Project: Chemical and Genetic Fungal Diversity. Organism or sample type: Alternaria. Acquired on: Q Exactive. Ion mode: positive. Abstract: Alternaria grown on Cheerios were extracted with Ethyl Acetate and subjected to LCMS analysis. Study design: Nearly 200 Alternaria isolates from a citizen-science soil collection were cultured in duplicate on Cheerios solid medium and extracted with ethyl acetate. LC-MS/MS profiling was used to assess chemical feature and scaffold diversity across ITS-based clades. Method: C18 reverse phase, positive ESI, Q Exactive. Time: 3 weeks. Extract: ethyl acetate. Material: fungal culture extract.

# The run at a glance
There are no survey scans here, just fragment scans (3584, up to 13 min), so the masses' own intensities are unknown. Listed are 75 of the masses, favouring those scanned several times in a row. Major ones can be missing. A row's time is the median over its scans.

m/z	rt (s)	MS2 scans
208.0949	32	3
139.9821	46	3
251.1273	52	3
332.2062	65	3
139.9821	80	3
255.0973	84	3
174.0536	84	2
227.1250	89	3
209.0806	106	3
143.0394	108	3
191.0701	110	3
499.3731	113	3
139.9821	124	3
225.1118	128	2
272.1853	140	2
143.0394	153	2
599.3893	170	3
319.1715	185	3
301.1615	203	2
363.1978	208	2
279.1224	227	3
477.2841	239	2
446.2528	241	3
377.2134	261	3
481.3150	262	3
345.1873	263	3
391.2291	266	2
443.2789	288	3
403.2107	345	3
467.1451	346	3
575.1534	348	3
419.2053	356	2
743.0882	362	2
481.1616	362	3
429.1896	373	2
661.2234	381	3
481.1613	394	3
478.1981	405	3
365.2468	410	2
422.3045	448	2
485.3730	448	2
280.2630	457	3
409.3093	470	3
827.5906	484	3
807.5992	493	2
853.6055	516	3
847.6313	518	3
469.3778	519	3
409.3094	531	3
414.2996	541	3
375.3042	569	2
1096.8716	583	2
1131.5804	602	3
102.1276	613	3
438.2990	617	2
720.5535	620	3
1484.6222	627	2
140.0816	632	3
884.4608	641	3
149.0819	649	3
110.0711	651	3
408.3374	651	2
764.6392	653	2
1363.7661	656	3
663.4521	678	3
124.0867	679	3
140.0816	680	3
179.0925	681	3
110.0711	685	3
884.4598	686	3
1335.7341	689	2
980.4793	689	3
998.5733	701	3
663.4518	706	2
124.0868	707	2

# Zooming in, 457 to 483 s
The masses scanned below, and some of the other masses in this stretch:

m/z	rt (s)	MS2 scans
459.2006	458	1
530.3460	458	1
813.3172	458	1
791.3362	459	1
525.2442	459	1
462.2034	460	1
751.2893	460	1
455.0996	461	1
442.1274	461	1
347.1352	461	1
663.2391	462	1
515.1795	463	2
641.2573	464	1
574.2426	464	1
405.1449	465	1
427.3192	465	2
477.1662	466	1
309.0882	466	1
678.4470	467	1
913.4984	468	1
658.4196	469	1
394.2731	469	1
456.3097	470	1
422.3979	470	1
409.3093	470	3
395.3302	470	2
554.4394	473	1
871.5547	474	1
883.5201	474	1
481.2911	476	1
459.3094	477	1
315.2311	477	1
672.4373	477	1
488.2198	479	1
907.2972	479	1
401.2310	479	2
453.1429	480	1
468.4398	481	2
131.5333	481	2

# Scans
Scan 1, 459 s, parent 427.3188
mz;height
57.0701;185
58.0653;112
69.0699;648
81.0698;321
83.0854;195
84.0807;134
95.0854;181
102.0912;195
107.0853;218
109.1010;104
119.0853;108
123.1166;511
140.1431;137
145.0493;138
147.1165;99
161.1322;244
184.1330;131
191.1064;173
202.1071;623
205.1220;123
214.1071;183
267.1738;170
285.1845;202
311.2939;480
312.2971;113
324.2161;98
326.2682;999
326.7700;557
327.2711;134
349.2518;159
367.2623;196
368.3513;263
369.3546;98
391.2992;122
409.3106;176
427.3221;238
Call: Losses from the precursor: 2 H2O to 391.2992. By mass alone: 161.1322 C12H17+, 147.1165 C11H15+, 140.1431 C9H18N+, 123.1166 C9H15+, 119.0853 C9H11+, 109.1010 C8H13+, 107.0853 C8H11+, 102.0912 C5H12NO+, 95.0854 C7H11+, 84.0807 C5H10N+, 83.0854 C6H11+, 81.0698 C6H9+, 69.0699 C5H9+, 58.0653 C3H8N+, 57.0701 C4H9+. Formula: undetermined. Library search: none.

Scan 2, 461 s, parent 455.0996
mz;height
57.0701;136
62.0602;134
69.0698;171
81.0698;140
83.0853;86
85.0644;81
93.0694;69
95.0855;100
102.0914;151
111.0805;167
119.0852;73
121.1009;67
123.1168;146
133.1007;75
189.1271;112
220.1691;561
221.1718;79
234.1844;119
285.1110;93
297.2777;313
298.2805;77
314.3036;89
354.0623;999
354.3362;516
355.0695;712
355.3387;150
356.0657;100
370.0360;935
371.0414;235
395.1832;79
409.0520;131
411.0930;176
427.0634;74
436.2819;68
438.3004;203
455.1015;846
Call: By mass alone: 133.1007 C10H13+, 123.1168 C9H15+, 121.1009 C9H13+, 119.0852 C9H11+, 111.0805 C7H11O+, 102.0914 C5H12NO+, 95.0855 C7H11+, 93.0694 C7H9+, 85.0644 C5H9O+, 83.0853 C6H11+, 81.0698 C6H9+, 69.0698 C5H9+, 62.0602 C2H8NO+, 57.0701 C4H9+. Formula: undetermined. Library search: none.

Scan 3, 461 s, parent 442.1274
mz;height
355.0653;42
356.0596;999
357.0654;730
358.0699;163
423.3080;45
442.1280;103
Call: Tentative formulas, best first: C18H24N3O8S+ 0.62. Top candidate: [M+H]+ of C18H23N3O8S. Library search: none.

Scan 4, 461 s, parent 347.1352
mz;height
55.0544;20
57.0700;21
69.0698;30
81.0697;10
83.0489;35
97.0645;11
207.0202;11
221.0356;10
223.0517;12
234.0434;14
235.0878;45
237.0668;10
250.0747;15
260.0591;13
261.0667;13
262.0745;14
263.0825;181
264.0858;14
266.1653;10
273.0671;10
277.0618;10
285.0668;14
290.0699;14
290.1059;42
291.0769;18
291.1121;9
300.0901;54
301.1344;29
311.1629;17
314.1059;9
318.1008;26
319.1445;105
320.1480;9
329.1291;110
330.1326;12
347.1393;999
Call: By mass alone: 97.0645 C6H9O+, 83.0489 C5H7O+, 81.0697 C6H9+, 69.0698 C5H9+, 57.0700 C4H9+, 55.0544 C4H7+. Formula: undetermined. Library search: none.

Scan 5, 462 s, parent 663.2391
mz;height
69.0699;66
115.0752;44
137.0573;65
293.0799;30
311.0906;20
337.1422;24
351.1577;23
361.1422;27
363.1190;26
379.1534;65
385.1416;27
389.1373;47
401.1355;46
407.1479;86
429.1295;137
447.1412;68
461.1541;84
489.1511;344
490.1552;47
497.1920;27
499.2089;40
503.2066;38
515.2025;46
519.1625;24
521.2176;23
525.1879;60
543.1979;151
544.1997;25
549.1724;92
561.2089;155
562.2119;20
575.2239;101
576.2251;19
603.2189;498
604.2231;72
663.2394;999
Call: C34H40NaO12+; most likely C34H40O12 as [M+Na]+. No structure assigned. Confidence 1.00.
Structure candidates for C34H40O12 [M+Na]+, most likely first:
Cochliodone J, CC(=O)OC1(C)C(=O)C2=C(CC3(CCCC(C)O3)OC2)C(=C2C(=O)C(C)(OC(C)=O)C(=O)C3=C2CC2(CCCC(C)O2)OC3)C1=O 0.30
something else 0.70
Fragment ions:
663.2394 = C34H40NaO12+ precursor
603.2189 = C32H36NaO10+ loss of C2H4O2
575.2239 = C31H36NaO9+ loss of C3H4O3
543.1979 = C30H32NaO8+
521.2176 = C30H33O8+
515.2025 = C29H32NaO7+
503.2066 = C30H31O7+
497.1920 = C29H30NaO6+
489.1511 = C26H26NaO8+
447.1412 = C24H24NaO7+
429.1295 = C24H22NaO6+
407.1479 = C24H23O6+
401.1355 = C23H22NaO5+
389.1373 = C24H21O5+
379.1534 = C23H23O5+
363.1190 = C20H20NaO5+
361.1422 = C23H21O4+
337.1422 = C21H21O4+
311.0906 = C18H15O5+
293.0799 = C18H13O4+
137.0573 = C6H10NaO2+
115.0752 = C6H11O2+
69.0699 = C5H9+

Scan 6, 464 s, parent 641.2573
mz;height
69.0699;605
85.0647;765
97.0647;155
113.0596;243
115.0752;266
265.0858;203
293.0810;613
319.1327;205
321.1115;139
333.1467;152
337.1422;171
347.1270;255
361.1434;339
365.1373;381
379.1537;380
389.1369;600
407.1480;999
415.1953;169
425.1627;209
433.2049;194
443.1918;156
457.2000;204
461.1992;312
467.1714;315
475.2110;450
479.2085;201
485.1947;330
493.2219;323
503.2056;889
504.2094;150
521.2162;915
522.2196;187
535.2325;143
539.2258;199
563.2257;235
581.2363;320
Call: Appears at about the same time as scan 5, and together they fit one molecule, C34H40O12, as [M+Na]+ there and [M+H]+ here. The ion is then C34H41O12+.
Structure candidates for C34H40O12 [M+H]+, most likely first:
Cochliodone J, CC(=O)OC1(C)C(=O)C2=C(CC3(CCCC(C)O3)OC2)C(=C2C(=O)C(C)(OC(C)=O)C(=O)C3=C2CC2(CCCC(C)O2)OC3)C1=O 0.35
CC(=O)OC1(C)C(=O)C2=COC(CCCC(C)O)=CC2=C(C2=C3CC4(CCCC(C)O4)OC=C3C(O)C(C)(OC(C)=O)C2=O)C1=O (in silico) 0.03
something else 0.62
Fragment ions:
581.2363 = C32H37O10+ loss of C2H4O2
563.2257 = C32H35O9+ loss of C2H6O3
539.2258 = C30H35O9+
535.2325 = C31H35O8+
521.2162 = C30H33O8+
503.2056 = C30H31O7+
493.2219 = C29H33O7+
475.2110 = C29H31O6+
467.1714 = C26H27O8+
461.1992 = C21H33O11+
457.2000 = C29H29O5+
443.1918 = C21H31O10+
433.2049 = C20H33O10+
415.1953 = C20H31O9+
407.1480 = C24H23O6+
389.1369 = C24H21O5+
379.1537 = C23H23O5+
365.1373 = C22H21O5+
361.1434 = C23H21O4+
347.1270 = C22H19O4+
337.1422 = C21H21O4+
333.1467 = C22H21O3+
321.1115 = C20H17O4+
319.1327 = C21H19O3+
293.0810 = C18H13O4+
265.0858 = C17H13O3+
115.0752 = C6H11O2+
113.0596 = C6H9O2+
97.0647 = C6H9O+
85.0647 = C5H9O+
69.0699 = C5H9+

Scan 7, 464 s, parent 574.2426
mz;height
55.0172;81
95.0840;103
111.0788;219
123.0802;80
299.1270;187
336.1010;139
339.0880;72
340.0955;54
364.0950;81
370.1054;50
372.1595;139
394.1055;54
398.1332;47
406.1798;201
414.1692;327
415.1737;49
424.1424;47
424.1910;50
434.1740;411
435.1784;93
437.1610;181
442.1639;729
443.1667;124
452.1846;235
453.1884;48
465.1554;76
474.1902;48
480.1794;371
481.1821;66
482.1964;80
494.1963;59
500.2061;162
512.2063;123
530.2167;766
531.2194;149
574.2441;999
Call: By mass alone: 123.0802 C8H11O+, 55.0172 C3H3O+. Formula: undetermined. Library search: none.

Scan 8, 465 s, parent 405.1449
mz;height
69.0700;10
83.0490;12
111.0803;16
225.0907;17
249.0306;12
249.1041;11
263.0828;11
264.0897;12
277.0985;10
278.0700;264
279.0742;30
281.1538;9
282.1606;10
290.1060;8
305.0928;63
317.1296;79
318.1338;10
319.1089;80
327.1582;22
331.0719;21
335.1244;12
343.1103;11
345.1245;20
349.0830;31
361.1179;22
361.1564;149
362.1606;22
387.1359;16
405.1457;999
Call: Losses from the precursor: CO2 to 361.1564, C4H8 to 349.0830. Tentative formulas, best first: C21H26O6P+ 0.76. Top candidate: [M+H]+ of C21H25O6P. Under C21H26O6P+: peaks explained: 387.1359 C21H24O5P+, 361.1564 C20H26O4P+, 361.1179 C19H22O5P+, 349.0830 C17H18O6P+, 345.1245 C19H22O4P+, 343.1103 C19H20O4P+, 331.0719 C17H16O5P+, 319.1089 C17H20O4P+, 317.1296 C18H22O3P+, 305.0928 C16H18O4P+, 263.0828 C14H16O3P+, 249.0306 C12H10O4P+, 225.0907 C15H13O2+, 111.0803 C7H11O+, 83.0490 C5H7O+. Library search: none.

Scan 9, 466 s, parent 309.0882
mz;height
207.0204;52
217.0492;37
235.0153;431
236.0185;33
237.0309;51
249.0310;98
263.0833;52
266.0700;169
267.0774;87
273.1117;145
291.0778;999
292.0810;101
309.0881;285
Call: C16H18ClO4+; most likely C16H17ClO4 as [M+H]+. No structure assigned. Confidence 0.86.
Fragment ions:
309.0881 = C16H18ClO4+ precursor
291.0778 = C16H16ClO3+ loss of H2O
273.1117 = C16H17O4+ loss of HCl
267.0774 = C14H16ClO3+ loss of C2H2O
266.0700 = C14H15ClO3+•
263.0833 = C15H16ClO2+ loss of CH2O2
249.0310 = C13H10ClO3+ loss of C3H8O
237.0309 = C12H10ClO3+ loss of C4H8O
235.0153 = C12H8ClO3+ loss of C4H10O
207.0204 = C11H8ClO2+

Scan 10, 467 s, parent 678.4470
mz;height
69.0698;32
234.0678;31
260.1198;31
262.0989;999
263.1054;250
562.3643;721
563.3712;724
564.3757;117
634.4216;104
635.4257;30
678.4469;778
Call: Tentative formulas, best first: C40H60N3O6+ 0.15. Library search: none.

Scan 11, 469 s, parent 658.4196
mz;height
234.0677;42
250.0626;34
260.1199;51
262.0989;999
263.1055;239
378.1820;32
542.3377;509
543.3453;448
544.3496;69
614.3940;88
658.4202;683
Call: Tentative formulas, best first: C40H56N3O5+ 0.12. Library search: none.

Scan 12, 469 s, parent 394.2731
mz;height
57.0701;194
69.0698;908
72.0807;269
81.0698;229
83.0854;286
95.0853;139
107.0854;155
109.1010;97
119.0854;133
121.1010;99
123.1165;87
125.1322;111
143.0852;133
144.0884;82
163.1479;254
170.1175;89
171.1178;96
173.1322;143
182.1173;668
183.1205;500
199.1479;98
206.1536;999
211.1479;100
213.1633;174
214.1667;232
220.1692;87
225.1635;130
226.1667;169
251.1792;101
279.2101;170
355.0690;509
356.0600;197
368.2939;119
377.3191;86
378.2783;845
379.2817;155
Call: The ion is C26H36NO2+. This ion alone may not settle the call. Confidence 0.96.
Fragment ions:
279.2101 = C21H27+
251.1792 = C19H23+
225.1635 = C17H21+
220.1692 = C14H22NO+
213.1633 = C16H21+
211.1479 = C16H19+
206.1536 = C13H20NO+
199.1479 = C15H19+
182.1173 = C10H16NO2+
173.1322 = C13H17+
170.1175 = C9H16NO2+
163.1479 = C12H19+
143.0852 = C11H11+
125.1322 = C9H17+
123.1165 = C9H15+
121.1010 = C9H13+
119.0854 = C9H11+
109.1010 = C8H13+
107.0854 = C8H11+
95.0853 = C7H11+
83.0854 = C6H11+
81.0698 = C6H9+
72.0807 = C4H10N+
69.0698 = C5H9+
57.0701 = C4H9+

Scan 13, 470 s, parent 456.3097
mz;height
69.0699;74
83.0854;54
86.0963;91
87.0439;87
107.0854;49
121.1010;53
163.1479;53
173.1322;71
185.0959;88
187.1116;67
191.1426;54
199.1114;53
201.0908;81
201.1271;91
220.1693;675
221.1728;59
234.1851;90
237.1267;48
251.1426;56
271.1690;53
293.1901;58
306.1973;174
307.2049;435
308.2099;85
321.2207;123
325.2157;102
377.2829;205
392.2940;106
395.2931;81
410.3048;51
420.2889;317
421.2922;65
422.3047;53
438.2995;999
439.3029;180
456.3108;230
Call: The ion is C28H42NO4+. Confidence 1.00.
Fragment ions:
456.3108 = C28H42NO4+ precursor
438.2995 = C28H40NO3+ loss of H2O
420.2889 = C28H38NO2+ loss of 2 H2O
410.3048 = C27H40NO2+ loss of CH2O2
395.2931 = C27H39O2+ loss of CH3NO2
392.2940 = C27H38NO+ loss of CH2O2 + H2O
377.2829 = C27H37O+ loss of CH5NO3
325.2157 = C22H29O2+
321.2207 = C23H29O+
307.2049 = C22H27O+
306.1973 = C22H26O+•
293.1901 = C21H25O+
271.1690 = C18H23O2+
251.1426 = C18H19O+
237.1267 = C17H17O+
234.1851 = C15H24NO+
220.1693 = C14H22NO+
201.1271 = C14H17O+
201.0908 = C13H13O2+
199.1114 = C14H15O+
191.1426 = C13H19O+
187.1116 = C13H15O+
185.0959 = C13H13O+
173.1322 = C13H17+
163.1479 = C12H19+
121.1010 = C9H13+
107.0854 = C8H11+
87.0439 = C4H7O2+
86.0963 = C5H12N+
83.0854 = C6H11+
69.0699 = C5H9+

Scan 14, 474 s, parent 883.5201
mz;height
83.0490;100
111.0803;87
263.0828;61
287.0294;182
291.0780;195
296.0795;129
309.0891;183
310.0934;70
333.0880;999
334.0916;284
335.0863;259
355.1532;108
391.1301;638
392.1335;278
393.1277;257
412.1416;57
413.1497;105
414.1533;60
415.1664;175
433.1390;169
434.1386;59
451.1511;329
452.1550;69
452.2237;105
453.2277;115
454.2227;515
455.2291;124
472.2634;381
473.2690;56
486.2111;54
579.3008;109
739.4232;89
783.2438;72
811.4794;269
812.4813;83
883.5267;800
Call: By mass alone: 111.0803 C7H11O+, 83.0490 C5H7O+. Formula: undetermined. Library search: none.

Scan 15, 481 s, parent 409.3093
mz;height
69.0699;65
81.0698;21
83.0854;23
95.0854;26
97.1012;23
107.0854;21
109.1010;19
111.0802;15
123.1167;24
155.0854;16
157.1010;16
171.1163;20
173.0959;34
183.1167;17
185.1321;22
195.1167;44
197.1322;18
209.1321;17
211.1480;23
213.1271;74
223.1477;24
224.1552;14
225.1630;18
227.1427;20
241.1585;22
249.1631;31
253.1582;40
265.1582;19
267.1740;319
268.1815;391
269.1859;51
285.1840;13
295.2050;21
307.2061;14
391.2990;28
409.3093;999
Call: Ion formula probably C28H41O2+. Confidence 0.81. Likely class: Steroids and steroid derivatives.
Fragment ions:
409.3093 = C28H41O2+ precursor
391.2990 = C28H39O+ loss of H2O
295.2050 = C21H27O+
268.1815 = C19H24O+•
267.1740 = C19H23O+
265.1582 = C19H21O+
253.1582 = C18H21O+
249.1631 = C19H21+
241.1585 = C17H21O+
227.1427 = C16H19O+
225.1630 = C17H21+
223.1477 = C17H19+
213.1271 = C15H17O+
211.1480 = C16H19+
209.1321 = C16H17+
197.1322 = C15H17+
195.1167 = C15H15+
185.1321 = C14H17+
183.1167 = C14H15+
173.0959 = C12H13O+
171.1163 = C13H15+
157.1010 = C12H13+
155.0854 = C12H11+
123.1167 = C9H15+
109.1010 = C8H13+
107.0854 = C8H11+
97.1012 = C7H13+
95.0854 = C7H11+
83.0854 = C6H11+
81.0698 = C6H9+
69.0699 = C5H9+

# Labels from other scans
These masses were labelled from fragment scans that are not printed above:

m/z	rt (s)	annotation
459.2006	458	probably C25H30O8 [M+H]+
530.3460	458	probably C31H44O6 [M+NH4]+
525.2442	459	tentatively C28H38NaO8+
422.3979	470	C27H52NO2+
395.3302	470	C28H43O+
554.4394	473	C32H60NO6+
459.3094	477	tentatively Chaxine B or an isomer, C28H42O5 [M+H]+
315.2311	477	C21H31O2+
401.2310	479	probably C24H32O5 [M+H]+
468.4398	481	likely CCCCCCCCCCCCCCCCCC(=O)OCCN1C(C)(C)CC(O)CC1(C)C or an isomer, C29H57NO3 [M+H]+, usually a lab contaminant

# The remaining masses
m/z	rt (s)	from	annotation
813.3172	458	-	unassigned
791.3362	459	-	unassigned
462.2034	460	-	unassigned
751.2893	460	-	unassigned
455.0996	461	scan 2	unassigned
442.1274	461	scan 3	unassigned
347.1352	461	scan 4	unassigned
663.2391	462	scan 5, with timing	probably [M+Na]+ of the molecule that gives 641.2573 (C34H40O12)
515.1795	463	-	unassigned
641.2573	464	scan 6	probably C34H40O12 [M+H]+
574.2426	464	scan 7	unassigned
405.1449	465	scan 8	unassigned
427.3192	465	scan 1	unassigned
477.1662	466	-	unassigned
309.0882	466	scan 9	probably C16H17ClO4 [M+H]+
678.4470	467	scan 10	unassigned
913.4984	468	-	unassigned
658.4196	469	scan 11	unassigned
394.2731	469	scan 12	probably C26H36NO2+
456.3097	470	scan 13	C28H42NO4+
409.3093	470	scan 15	tentatively C28H41O2+
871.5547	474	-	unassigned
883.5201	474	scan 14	unassigned
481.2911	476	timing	probably [M+Na]+ of the molecule that gives 459.3094 (tentatively Chaxine B or an isomer)
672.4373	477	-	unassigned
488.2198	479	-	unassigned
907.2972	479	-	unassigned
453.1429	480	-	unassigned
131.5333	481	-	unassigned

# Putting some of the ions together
- At 464 s, 2 masses probably come from one molecule, C34H40O12: 641.2573 [M+H]+ and 663.2391 [M+Na]+.
- At 477 s, 2 masses probably come from one molecule, tentatively Chaxine B or an isomer (C28H42O5): 459.3094 [M+H]+ and 481.2911 [M+Na]+.